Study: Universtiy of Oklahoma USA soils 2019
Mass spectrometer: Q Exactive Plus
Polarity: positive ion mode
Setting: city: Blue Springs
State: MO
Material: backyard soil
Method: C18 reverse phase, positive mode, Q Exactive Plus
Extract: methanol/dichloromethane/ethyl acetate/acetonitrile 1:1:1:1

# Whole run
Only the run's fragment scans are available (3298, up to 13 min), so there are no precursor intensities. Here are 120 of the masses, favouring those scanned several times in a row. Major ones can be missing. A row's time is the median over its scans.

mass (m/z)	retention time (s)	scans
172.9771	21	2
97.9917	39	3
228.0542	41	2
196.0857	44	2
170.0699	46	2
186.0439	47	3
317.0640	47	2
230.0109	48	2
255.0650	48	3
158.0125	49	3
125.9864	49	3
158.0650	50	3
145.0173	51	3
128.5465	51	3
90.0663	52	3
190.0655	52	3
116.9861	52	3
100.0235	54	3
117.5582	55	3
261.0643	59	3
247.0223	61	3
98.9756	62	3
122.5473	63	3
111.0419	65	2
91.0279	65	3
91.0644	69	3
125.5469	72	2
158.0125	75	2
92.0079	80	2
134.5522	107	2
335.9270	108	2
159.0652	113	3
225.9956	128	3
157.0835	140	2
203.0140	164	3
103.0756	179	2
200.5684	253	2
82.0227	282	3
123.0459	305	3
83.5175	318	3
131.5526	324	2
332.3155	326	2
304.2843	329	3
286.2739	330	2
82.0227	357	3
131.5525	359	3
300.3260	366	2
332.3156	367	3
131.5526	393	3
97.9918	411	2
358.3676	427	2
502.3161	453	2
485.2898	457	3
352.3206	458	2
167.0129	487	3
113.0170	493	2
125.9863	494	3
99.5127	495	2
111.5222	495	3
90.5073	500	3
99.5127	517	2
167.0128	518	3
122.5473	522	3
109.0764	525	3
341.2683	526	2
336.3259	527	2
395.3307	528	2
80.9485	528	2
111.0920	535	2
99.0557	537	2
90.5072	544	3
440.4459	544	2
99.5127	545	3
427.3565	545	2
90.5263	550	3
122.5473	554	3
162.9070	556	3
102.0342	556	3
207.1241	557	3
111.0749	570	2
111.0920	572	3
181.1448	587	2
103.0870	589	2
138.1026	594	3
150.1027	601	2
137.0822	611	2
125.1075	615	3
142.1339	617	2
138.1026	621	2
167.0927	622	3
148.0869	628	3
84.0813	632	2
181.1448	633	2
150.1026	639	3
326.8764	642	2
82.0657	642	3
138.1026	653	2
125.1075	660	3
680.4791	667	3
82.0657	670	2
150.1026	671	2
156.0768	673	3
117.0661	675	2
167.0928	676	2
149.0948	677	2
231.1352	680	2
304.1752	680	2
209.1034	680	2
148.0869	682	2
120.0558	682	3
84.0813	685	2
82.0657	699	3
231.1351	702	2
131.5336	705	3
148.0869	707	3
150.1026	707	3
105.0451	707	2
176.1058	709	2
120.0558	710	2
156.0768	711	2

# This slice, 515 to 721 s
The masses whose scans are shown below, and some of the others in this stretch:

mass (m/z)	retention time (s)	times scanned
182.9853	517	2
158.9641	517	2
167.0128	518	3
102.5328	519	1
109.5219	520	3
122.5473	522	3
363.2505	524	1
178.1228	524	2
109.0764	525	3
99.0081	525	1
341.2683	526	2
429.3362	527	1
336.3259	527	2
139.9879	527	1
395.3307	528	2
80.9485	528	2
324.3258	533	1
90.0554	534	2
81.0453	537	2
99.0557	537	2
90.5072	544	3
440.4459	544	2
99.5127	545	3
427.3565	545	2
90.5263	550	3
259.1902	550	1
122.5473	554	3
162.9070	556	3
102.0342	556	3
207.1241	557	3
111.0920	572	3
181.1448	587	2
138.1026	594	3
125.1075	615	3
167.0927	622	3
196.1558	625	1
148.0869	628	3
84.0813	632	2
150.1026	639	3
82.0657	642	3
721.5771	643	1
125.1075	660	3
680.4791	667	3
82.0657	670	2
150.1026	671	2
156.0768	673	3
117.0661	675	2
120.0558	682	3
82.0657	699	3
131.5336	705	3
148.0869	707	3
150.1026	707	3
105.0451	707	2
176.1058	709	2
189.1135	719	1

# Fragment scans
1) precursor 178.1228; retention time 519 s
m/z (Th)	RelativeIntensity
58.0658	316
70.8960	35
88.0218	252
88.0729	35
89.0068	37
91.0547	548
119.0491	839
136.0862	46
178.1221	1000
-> [M]+ of C11H16NO; best candidate, uncertain: trimethyl(phenacyl)azanium, C[N+](C)(C)CC(=O)c1ccccc1. Estimated probability 0.51.
Peaks:
- m/z 178.1221 C11H16NO+ precursor
- m/z 119.0491 C8H7O+
- m/z 91.0547 C7H7+
- m/z 58.0658 C3H8N+
Ranked candidates for C11H16NO [M]+:
- trimethyl(phenacyl)azanium, C[N+](C)(C)CC(=O)c1ccccc1, p=0.51
- none of these, p=0.49

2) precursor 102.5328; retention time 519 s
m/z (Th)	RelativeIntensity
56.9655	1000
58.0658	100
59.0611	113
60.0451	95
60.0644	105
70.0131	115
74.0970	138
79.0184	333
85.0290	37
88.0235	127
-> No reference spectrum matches. Formula: undetermined.

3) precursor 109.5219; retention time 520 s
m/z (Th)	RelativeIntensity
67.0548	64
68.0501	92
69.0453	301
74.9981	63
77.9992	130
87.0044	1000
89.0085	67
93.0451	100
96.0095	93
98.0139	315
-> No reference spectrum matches. Formula: undetermined.

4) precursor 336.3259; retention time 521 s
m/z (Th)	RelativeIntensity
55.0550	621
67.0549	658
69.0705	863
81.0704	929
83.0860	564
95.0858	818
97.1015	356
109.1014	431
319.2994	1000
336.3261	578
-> Tentatively the lipid FA 22:2 amide (C22H41NO, [M+H]+). Estimated probability 0.53.
Peaks:
- m/z 336.3261 C22H42NO+ precursor
- m/z 319.2994 C22H39O+
- m/z 109.1014 C8H13+
- m/z 97.1015 C7H13+
- m/z 95.0858 C7H11+
- m/z 83.0860 C6H11+
- m/z 81.0704 C6H9+
- m/z 69.0705 C5H9+
- m/z 67.0549 C5H7+
- m/z 55.0550 C4H7+

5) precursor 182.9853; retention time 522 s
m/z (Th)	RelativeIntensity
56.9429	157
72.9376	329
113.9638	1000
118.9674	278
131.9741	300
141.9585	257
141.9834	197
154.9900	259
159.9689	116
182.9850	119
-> Reads as inorganic or metal-containing ion. Estimated probability 0.80.

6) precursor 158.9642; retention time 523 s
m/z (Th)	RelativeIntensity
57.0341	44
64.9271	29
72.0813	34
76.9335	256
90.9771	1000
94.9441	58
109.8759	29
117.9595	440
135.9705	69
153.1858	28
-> Reads as salt cluster ion. Estimated probability 0.80.

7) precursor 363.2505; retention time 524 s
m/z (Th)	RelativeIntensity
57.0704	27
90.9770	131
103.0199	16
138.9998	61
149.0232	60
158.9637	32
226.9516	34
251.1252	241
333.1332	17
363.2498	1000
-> [M+Na]+ of C20H36O4; a weak lead is Bis(2-ethylhexyl), CCCCC(CC)COC(=O)C=CC(=O)OCC(CC)CCCC or something close to it. Estimated probability 0.64. Likely class: Fatty Acyls.
Peaks:
- m/z 363.2498 C20H36NaO4+ precursor
- m/z 251.1252 C12H20NaO4+
- m/z 138.9998 C4H4NaO4+
- m/z 57.0704 C4H9+
Ranked candidates for C20H36O4 [M+Na]+:
- Bis(2-ethylhexyl), CCCCC(CC)COC(=O)C=CC(=O)OCC(CC)CCCC, p=0.49
- 2-Butenedioic acid (2Z)-, dioctyl ester, CCCCCCCCOC(=O)C=CC(=O)OCCCCCCCC, p=0.20
- bis(6-methylheptyl) (Z)-but-2-enedioate, CC(C)CCCCCOC(=O)C=CC(=O)OCCCCCC(C)C, p=0.09
- bis(2,4,4-trimethylpentyl) (E)-but-2-enedioate, CC(COC(=O)C=CC(=O)OCC(C)CC(C)(C)C)CC(C)(C)C, p=0.05
- none of these, p=0.17

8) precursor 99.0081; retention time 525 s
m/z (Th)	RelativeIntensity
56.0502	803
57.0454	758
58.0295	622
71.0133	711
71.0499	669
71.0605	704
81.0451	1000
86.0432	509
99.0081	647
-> Best ion formula, uncertain: C4H3O3+. Another ion of the same compound would help confirm this.

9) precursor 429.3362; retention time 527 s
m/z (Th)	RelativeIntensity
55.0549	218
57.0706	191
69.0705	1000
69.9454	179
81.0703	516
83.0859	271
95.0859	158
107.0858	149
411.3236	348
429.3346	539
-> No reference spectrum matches. Formula: undetermined. Low-mass fragments fit 107.0858 C8H11+, 95.0859 C7H11+, 83.0859 C6H11+, 81.0703 C6H9+, 69.0705 C5H9+, 57.0706 C4H9+, 55.0549 C4H7+.

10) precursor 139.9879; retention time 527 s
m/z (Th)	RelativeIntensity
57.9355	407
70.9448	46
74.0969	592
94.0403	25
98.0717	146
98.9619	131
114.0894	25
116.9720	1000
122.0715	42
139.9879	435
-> Reads as inorganic or metal-containing ion. A better scan would help confirm this. Estimated probability 0.78.

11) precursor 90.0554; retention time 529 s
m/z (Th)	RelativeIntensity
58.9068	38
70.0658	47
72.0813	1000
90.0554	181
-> Composition C3H8NO2+; not identified further. A better scan would help confirm this. Some main peaks are unassigned, so the spectrum may be mixed.

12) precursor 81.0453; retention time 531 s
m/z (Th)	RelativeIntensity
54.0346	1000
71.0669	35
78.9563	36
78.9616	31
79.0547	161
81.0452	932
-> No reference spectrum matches. Formula: undetermined. Mass differences fit HCN to 54.0346. Low-mass fragments fit 54.0346 C3H4N+.

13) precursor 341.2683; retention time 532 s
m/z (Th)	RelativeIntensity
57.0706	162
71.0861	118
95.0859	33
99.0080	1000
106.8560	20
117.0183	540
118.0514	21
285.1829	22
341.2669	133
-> Elutes with scan 7, and the two masses fit one molecule, C20H36O4, as [M+Na]+ there and [M+H]+ here. [M+H]+ of C20H36O4, probably Bis(2-ethylhexyl), CCCCC(CC)COC(=O)C=CC(=O)OCC(CC)CCCC. Estimated probability 0.79. Likely class: Fatty Acyls.
Peaks:
- m/z 341.2669 C20H37O4+ precursor
- m/z 117.0183 C4H5O4+
- m/z 99.0080 C4H3O3+
- m/z 71.0861 C5H11+
- m/z 57.0706 C4H9+ (piece *CCCC)
Ranked candidates for C20H36O4 [M+H]+:
- Bis(2-ethylhexyl), CCCCC(CC)COC(=O)C=CC(=O)OCC(CC)CCCC, p=0.79
- none of these, p=0.21

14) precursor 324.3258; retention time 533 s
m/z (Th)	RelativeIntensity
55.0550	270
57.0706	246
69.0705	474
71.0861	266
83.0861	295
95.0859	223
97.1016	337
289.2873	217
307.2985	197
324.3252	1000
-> Probably FA 21:1 amide, C21H41NO, as [M+H]+. Estimated probability 0.72.
Peaks:
- m/z 324.3252 C21H42NO+ precursor
- m/z 97.1016 C7H13+
- m/z 95.0859 C7H11+
- m/z 83.0861 C6H11+
- m/z 71.0861 C5H11+
- m/z 69.0705 C5H9+
- m/z 57.0706 C4H9+
- m/z 55.0550 C4H7+

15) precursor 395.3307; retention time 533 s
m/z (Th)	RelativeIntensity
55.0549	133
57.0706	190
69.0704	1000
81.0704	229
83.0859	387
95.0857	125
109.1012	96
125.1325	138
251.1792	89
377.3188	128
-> Ion C28H43O+, likely [M+H]+ of C28H42O; structure open. Estimated probability 0.76.
Peaks:
- m/z 251.1792 C19H23+
- m/z 125.1325 C9H17+
- m/z 109.1012 C8H13+
- m/z 95.0857 C7H11+
- m/z 83.0859 C6H11+
- m/z 81.0704 C6H9+
- m/z 69.0704 C5H9+
- m/z 57.0706 C4H9+
- m/z 55.0549 C4H7+
Ranked candidates:
- CC(C)C(C)C=CC(C)C1CC=C2C3=C(CCC21C)C1(C)CCC(O)CC1=CC3 as [M+H]+, p=0.34
- Cerevisterol, CC(C)C(C)C=CC(C)C1CCC2C3=CC(O)C4(O)CC(O)CCC4(C)C3CCC21C as [M+H-2H2O]+, p=0.14
- none of these, p=0.52

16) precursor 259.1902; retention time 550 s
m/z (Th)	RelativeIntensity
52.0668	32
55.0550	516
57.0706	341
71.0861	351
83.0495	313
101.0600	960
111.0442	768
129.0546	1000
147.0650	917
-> [M+H]+ of C14H26O4; probably Mono(2-ethylhexyl) adipate, CCCCC(CC)COC(=O)CCCCC(=O)O or a near isomer. Estimated probability 0.83. Likely class: Fatty Acyls.
Peaks:
- m/z 147.0650 C6H11O4+
- m/z 129.0546 C6H9O3+
- m/z 111.0442 C6H7O2+
- m/z 101.0600 C5H9O2+
- m/z 83.0495 C5H7O+
- m/z 71.0861 C5H11+
- m/z 57.0706 C4H9+
- m/z 55.0550 C4H7+
Ranked candidates for C14H26O4 [M+H]+:
- Mono(2-ethylhexyl) adipate, CCCCC(CC)COC(=O)CCCCC(=O)O, p=0.40
- Diisobutyl adipate, CC(C)COC(=O)CCCCC(=O)OCC(C)C, p=0.04
- none of these, p=0.56

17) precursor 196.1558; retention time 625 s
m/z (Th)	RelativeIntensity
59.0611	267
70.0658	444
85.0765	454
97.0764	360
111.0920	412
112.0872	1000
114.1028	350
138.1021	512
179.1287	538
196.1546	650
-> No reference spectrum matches. Formula: undetermined. Mass differences fit NH3 to 179.1287. Low-mass fragments fit 114.1028 C5H12N3+, 112.0872 C5H10N3+, 111.0920 C6H11N2+, 97.0764 C5H9N2+, 85.0765 C4H9N2+, 59.0611 C2H7N2+.

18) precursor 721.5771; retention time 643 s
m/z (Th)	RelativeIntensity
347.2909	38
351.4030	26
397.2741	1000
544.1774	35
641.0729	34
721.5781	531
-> Best ion formula, uncertain: C47H77O5+. Estimated probability 0.63.
Peaks:
- m/z 721.5781 C47H77O5+ precursor
- m/z 397.2741 C26H37O3+

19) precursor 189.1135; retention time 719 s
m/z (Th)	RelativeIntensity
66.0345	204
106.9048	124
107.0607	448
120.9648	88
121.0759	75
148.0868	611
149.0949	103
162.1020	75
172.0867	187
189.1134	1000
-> Composition C10H13N4+; not identified further. A better scan would help confirm this. Estimated probability 0.98.
Peaks:
- m/z 189.1134 C10H13N4+ precursor
- m/z 172.0867 C10H10N3+
- m/z 162.1020 C9H12N3+
- m/z 149.0949 C8H11N3+•
- m/z 148.0868 C8H10N3+
- m/z 121.0759 C7H9N2+
- m/z 107.0607 C6H7N2+
- m/z 66.0345 C4H4N+

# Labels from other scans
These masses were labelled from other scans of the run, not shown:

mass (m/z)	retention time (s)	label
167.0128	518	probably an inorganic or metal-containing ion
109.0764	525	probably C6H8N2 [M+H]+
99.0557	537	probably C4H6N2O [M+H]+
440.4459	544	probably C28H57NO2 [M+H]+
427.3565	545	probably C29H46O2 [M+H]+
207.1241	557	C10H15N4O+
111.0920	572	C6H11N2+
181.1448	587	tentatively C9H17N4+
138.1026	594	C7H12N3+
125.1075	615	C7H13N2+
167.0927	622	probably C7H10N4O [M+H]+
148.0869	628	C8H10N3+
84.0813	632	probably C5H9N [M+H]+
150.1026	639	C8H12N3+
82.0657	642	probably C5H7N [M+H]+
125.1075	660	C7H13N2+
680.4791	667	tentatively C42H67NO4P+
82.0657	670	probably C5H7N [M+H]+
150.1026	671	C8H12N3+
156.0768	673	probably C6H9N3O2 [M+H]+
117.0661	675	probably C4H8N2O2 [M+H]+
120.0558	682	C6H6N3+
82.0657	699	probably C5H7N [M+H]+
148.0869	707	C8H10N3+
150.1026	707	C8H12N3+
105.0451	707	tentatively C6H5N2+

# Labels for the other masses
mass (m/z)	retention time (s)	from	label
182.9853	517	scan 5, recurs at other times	probably an inorganic or metal-containing ion (perhaps background, or a peak's tail)
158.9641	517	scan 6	probably a salt cluster ion
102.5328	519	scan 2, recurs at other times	not assigned (perhaps background, or a peak's tail)
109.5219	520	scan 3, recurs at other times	not assigned (perhaps background, or a peak's tail)
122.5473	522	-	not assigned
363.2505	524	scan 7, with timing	probably [M+Na]+ of the molecule that gives 341.2683 (likely Bis(2-ethylhexyl)), usually a lab contaminant
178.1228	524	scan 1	tentatively trimethyl(phenacyl)azanium, C11H16NO [M]+
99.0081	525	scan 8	tentatively C4H3O3+
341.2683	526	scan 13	likely Bis(2-ethylhexyl), C20H36O4 [M+H]+, usually a lab contaminant
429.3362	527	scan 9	not assigned
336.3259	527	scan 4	tentatively FA 22:2 amide, C22H41NO [M+H]+, usually a lab contaminant
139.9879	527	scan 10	probably an inorganic or metal-containing ion
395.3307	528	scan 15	probably C28H42O [M+H]+
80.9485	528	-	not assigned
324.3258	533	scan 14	likely FA 21:1 amide, C21H41NO [M+H]+
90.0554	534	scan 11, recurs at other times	probably C3H8NO2+ (the spectrum may be mixed) (perhaps background, or a peak's tail)
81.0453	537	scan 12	not assigned
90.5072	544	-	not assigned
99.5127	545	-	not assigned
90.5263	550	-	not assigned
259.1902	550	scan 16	likely Mono(2-ethylhexyl) adipate or an isomer, C14H26O4 [M+H]+, usually a lab contaminant
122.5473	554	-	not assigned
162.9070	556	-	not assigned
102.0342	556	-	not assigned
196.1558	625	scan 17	not assigned
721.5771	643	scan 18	tentatively C47H77O5+
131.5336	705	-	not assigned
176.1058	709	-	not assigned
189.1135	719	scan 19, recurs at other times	probably C10H13N4+ (perhaps background, or a peak's tail)

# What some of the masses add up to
- At 526 s, 2 masses probably come from one molecule, likely Bis(2-ethylhexyl) (C20H36O4), usually a lab contaminant: 341.2683 [M+H]+ and 363.2505 [M+Na]+.